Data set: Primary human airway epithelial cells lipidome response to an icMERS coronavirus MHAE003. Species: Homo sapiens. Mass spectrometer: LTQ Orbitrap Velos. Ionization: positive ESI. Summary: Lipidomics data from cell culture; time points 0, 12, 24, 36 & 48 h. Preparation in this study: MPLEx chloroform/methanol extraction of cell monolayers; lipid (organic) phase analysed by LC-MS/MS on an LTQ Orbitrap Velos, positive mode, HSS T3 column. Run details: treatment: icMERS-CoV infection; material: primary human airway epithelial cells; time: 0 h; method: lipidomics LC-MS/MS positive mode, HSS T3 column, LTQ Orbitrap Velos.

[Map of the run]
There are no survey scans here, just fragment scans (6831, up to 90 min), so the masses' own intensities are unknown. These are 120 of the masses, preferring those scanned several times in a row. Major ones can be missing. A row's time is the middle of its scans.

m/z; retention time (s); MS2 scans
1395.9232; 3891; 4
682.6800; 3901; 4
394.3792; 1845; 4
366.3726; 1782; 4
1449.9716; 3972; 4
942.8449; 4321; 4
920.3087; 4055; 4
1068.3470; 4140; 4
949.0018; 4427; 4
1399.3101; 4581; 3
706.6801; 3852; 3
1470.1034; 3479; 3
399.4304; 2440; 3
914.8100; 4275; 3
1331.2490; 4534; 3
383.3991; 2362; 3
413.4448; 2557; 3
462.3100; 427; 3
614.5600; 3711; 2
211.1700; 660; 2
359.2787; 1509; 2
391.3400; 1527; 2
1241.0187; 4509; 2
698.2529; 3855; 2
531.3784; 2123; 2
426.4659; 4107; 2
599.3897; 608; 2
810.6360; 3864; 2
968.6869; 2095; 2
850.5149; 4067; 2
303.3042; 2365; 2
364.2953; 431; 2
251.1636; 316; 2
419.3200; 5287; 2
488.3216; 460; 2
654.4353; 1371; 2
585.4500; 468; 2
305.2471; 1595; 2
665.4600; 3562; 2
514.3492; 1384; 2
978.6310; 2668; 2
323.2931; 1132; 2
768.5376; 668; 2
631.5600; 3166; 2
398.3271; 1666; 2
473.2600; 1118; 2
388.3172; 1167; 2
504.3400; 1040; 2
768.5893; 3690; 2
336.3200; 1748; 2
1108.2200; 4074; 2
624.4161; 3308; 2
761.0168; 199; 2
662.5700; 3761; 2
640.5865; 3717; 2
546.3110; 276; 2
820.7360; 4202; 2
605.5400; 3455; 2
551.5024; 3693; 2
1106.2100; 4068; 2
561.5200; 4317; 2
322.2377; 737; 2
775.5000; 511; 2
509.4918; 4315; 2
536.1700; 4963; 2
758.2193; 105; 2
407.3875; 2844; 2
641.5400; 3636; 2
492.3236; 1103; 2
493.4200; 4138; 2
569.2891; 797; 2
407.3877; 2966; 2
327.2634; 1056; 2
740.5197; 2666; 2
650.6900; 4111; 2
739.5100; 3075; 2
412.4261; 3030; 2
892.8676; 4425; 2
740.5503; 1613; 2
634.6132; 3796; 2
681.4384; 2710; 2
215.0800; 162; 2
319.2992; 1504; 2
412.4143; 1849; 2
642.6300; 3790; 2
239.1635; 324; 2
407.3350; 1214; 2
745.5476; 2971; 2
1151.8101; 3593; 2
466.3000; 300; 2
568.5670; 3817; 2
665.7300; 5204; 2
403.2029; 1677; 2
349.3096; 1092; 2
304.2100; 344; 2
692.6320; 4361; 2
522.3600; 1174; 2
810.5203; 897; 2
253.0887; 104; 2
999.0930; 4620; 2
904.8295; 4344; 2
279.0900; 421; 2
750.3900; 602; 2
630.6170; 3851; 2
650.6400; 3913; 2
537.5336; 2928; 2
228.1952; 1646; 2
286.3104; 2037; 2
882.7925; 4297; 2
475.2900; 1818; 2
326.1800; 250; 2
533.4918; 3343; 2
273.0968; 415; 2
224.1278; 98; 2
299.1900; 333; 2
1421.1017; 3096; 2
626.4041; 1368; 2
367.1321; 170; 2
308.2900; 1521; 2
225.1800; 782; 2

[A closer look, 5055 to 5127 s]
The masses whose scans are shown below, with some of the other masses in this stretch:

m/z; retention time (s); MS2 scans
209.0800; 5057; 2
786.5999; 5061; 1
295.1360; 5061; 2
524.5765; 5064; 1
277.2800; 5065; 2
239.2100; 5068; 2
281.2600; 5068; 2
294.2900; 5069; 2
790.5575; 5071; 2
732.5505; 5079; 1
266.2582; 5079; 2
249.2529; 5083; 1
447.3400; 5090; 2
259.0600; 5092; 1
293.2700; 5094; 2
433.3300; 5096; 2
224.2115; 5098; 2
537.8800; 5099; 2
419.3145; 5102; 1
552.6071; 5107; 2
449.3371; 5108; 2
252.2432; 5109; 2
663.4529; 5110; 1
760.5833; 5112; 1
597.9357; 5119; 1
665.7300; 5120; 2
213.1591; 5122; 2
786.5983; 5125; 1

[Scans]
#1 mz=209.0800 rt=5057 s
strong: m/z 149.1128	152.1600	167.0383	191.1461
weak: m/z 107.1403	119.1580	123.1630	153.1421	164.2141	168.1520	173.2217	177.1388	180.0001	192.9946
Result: Ion formula probably C11H13O4+. A better scan would help confirm this. Some main peaks are unassigned, so the spectrum may be mixed.

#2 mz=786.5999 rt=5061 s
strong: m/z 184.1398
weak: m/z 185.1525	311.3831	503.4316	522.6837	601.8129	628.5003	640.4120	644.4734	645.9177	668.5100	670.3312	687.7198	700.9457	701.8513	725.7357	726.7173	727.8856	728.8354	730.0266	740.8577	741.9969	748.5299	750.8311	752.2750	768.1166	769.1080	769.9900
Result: Ion formula probably C44H85NO8P+. Some main peaks are unassigned, so the spectrum may be mixed.

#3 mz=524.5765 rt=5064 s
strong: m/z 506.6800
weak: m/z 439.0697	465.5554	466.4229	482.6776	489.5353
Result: Likely inorganic or metal-containing ion. Confidence 0.65.

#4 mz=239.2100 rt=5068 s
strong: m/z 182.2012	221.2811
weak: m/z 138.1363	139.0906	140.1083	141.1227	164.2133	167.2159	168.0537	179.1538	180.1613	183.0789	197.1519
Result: The ion is C14H27N2O+. A better scan would help confirm this. Some main peaks are unassigned, so the spectrum may be mixed.

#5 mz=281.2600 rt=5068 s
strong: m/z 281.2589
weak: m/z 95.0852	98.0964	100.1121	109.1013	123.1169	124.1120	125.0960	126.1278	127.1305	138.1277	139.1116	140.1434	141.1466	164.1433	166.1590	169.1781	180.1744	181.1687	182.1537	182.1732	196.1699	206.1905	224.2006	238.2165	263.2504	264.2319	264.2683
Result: C17H33N2O+; most likely C17H32N2O as [M+H]+. No structure assigned. Confidence 0.73.
Annotated peaks:
281.2589 C17H33N2O+ (precursor)
264.2319 C17H30NO+
238.2165 C15H28NO+
224.2006 C14H26NO+
206.1905 C14H24N+
196.1699 C12H22NO+
182.1537 C11H20NO+
180.1744 C12H22N+
166.1590 C11H20N+
164.1433 C11H18N+
140.1434 C9H18N+
139.1116 C9H15O+
138.1277 C9H16N+
126.1278 C8H16N+
125.0960 C8H13O+
124.1120 C8H14N+
123.1169 C9H15+
109.1013 C8H13+
100.1121 C6H14N+
98.0964 C6H12N+
95.0852 C7H11+

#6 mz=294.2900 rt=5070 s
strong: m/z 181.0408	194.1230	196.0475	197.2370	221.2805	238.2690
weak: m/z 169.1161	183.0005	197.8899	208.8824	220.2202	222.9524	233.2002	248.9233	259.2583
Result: The ion is C18H36N3+. A better scan would help confirm this. Some main peaks are unassigned, so the spectrum may be mixed.

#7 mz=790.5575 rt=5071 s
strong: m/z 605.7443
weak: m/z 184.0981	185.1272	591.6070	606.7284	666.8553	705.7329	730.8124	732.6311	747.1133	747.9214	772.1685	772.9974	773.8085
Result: The ion is C42H81NO10P+. A better scan would help confirm this. Some main peaks are unassigned, so the spectrum may be mixed.

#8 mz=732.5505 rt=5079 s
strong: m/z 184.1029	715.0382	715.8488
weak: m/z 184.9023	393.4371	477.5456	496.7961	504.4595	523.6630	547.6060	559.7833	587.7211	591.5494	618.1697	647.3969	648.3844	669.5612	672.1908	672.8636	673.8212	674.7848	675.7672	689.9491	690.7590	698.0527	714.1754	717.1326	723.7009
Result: Ion formula probably C40H79NO8P+. A better scan would help confirm this.

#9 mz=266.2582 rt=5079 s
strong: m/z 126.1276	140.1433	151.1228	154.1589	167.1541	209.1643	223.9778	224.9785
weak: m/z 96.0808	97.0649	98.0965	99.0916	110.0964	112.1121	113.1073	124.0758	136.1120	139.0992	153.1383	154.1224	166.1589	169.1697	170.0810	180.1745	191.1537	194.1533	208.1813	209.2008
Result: Fragments with one fitting formula: 167.1541 C10H19N2+, 166.1589 C11H20N+, 154.1589 C10H20N+, 153.1383 C9H17N2+, 151.1228 C9H15N2+, 140.1433 C9H18N+, 136.1120 C9H14N+, 126.1276 C8H16N+, 113.1073 C6H13N2+, 112.1121 C7H14N+, 110.0964 C7H12N+, 98.0965 C6H12N+, 96.0808 C6H10N+. Candidate ion formulas, none certain: C16H32N3+, score 0.15. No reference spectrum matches.

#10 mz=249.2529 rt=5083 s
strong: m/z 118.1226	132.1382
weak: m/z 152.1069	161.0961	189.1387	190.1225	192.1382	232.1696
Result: Fragments with one fitting formula: 132.1382 C7H18NO+, 118.1226 C6H16NO+. No formula scored well. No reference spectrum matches.

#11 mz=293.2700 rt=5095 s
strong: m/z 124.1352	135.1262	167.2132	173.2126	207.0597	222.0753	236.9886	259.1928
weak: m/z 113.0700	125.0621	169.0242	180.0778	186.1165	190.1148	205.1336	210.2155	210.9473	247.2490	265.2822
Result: The ion is C17H33N4+. A better scan would help confirm this. Some main peaks are unassigned, so the spectrum may be mixed.

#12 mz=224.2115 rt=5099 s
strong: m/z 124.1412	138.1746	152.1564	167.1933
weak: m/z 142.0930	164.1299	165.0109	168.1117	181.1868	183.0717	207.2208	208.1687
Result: The ion is C13H26N3+. A better scan would help confirm this. Some main peaks are unassigned, so the spectrum may be mixed.

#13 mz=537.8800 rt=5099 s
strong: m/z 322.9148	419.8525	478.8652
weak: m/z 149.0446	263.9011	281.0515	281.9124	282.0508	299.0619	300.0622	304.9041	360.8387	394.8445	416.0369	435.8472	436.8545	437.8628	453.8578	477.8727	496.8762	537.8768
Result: Likely inorganic or metal-containing ion. Confidence 0.80.

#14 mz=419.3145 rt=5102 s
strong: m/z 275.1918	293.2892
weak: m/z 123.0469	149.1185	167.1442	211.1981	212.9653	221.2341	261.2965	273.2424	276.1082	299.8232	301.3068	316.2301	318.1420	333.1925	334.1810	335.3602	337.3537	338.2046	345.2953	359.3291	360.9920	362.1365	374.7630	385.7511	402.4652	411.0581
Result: Ion formula probably C26H43O4+. A better scan would help confirm this. Some main peaks are unassigned, so the spectrum may be mixed.

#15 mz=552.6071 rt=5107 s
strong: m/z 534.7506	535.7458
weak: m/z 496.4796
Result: Ion formula probably C37H78NO+.

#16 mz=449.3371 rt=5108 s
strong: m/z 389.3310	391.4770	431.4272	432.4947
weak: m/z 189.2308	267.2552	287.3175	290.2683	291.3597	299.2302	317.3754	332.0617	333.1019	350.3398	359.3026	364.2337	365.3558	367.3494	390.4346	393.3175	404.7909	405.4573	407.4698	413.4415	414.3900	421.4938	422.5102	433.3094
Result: Ion formula probably C26H45N2O4+. A better scan would help confirm this.

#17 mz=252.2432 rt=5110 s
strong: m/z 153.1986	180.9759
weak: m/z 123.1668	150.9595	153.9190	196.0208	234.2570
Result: The ion is C15H30N3+. A better scan would help confirm this. Some main peaks are unassigned, so the spectrum may be mixed.

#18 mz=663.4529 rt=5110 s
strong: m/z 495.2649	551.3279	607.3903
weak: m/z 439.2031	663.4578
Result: [M+H]+ of C42H63O4P, probably Tris(2,4-di-tert-butylphenyl)phosphate, CC(C)(C)c1ccc(OP(=O)(Oc2ccc(C(C)(C)C)cc2C(C)(C)C)Oc2ccc(C(C)(C)C)cc2C(C)(C)C)c(C(C)(C)C)c1. Confidence 0.80.
Annotated peaks:
663.4578 C42H64O4P+ (precursor)
607.3903 C38H56O4P+
551.3279 C34H48O4P+
495.2649 C30H40O4P+
439.2031 C26H32O4P+
Possible structures for C42H63O4P [M+H]+ (probability):
Tris(2,4-di-tert-butylphenyl)phosphate, CC(C)(C)c1ccc(OP(=O)(Oc2ccc(C(C)(C)C)cc2C(C)(C)C)Oc2ccc(C(C)(C)C)cc2C(C)(C)C)c(C(C)(C)C)c1, p=80%
tris(3,5-ditert-butylphenyl) phosphate, CC(C)(C)c1cc(OP(=O)(Oc2cc(C(C)(C)C)cc(C(C)(C)C)c2)Oc2cc(C(C)(C)C)cc(C(C)(C)C)c2)cc(C(C)(C)C)c1, p=4%
other, p=16%

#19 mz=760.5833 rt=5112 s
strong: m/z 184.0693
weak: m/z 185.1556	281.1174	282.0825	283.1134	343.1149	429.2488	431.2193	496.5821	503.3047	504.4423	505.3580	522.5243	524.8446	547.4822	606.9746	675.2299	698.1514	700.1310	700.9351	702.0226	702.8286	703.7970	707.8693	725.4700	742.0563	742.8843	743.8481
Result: The ion is C42H83NO8P+.

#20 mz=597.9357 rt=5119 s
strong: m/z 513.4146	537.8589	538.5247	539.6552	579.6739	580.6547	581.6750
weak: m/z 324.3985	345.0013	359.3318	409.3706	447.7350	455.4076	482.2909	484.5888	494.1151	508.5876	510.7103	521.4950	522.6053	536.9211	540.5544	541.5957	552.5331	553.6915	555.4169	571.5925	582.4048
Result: Likely inorganic or metal-containing ion. Confidence 0.65.

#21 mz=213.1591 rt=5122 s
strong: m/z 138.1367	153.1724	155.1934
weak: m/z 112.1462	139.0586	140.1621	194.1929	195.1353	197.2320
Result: The ion is C11H21N2O2+. A better scan would help confirm this. Some main peaks are unassigned, so the spectrum may be mixed.

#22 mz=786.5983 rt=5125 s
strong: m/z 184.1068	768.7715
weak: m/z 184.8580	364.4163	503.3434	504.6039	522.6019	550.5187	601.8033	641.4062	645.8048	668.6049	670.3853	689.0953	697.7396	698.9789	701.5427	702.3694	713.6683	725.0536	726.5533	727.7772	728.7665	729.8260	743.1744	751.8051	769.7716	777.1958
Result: Ion formula probably C44H85NO8P+.

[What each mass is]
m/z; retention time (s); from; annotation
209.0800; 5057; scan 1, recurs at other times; tentatively C11H13O4+ (the spectrum may be mixed) (perhaps background, or a peak's tail)
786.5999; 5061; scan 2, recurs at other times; tentatively C44H85NO8P+ (the spectrum may be mixed) (perhaps background, or a peak's tail)
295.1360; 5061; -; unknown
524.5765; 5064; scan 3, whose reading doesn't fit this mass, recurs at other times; unknown (perhaps background, or a peak's tail)
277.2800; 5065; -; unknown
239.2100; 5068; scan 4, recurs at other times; probably C14H27N2O+ (the spectrum may be mixed) (perhaps background, or a peak's tail)
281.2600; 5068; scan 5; probably C17H32N2O [M+H]+
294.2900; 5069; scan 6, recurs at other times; probably C18H36N3+ (the spectrum may be mixed) (perhaps background, or a peak's tail)
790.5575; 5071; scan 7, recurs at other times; probably C42H81NO10P+ (the spectrum may be mixed) (perhaps background, or a peak's tail)
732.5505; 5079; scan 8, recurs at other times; tentatively C40H79NO8P+ (perhaps background, or a peak's tail)
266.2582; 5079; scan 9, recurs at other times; unknown (perhaps background, or a peak's tail)
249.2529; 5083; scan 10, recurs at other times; unknown (perhaps background, or a peak's tail)
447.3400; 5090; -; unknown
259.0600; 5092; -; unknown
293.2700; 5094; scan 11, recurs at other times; probably C17H33N4+ (the spectrum may be mixed) (perhaps background, or a peak's tail)
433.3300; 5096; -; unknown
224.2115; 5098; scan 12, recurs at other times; probably C13H26N3+ (the spectrum may be mixed) (perhaps background, or a peak's tail)
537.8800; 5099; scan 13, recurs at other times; probably an inorganic or metal-containing ion (perhaps background, or a peak's tail)
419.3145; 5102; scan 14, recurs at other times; tentatively C26H43O4+ (the spectrum may be mixed) (perhaps background, or a peak's tail)
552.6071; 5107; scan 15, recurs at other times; tentatively C37H78NO+ (perhaps background, or a peak's tail)
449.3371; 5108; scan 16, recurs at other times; tentatively C26H45N2O4+ (perhaps background, or a peak's tail)
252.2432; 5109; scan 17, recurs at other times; probably C15H30N3+ (the spectrum may be mixed) (perhaps background, or a peak's tail)
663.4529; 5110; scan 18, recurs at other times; likely Tris(2,4-di-tert-butylphenyl)phosphate, C42H63O4P [M+H]+, usually a lab contaminant (perhaps background, or a peak's tail)
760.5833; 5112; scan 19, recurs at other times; probably C42H83NO8P+ (perhaps background, or a peak's tail)
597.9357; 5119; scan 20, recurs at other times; probably an inorganic or metal-containing ion (perhaps background, or a peak's tail)
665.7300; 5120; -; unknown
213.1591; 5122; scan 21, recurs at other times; probably C11H21N2O2+ (the spectrum may be mixed) (perhaps background, or a peak's tail)
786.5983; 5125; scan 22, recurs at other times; tentatively C44H85NO8P+ (perhaps background, or a peak's tail)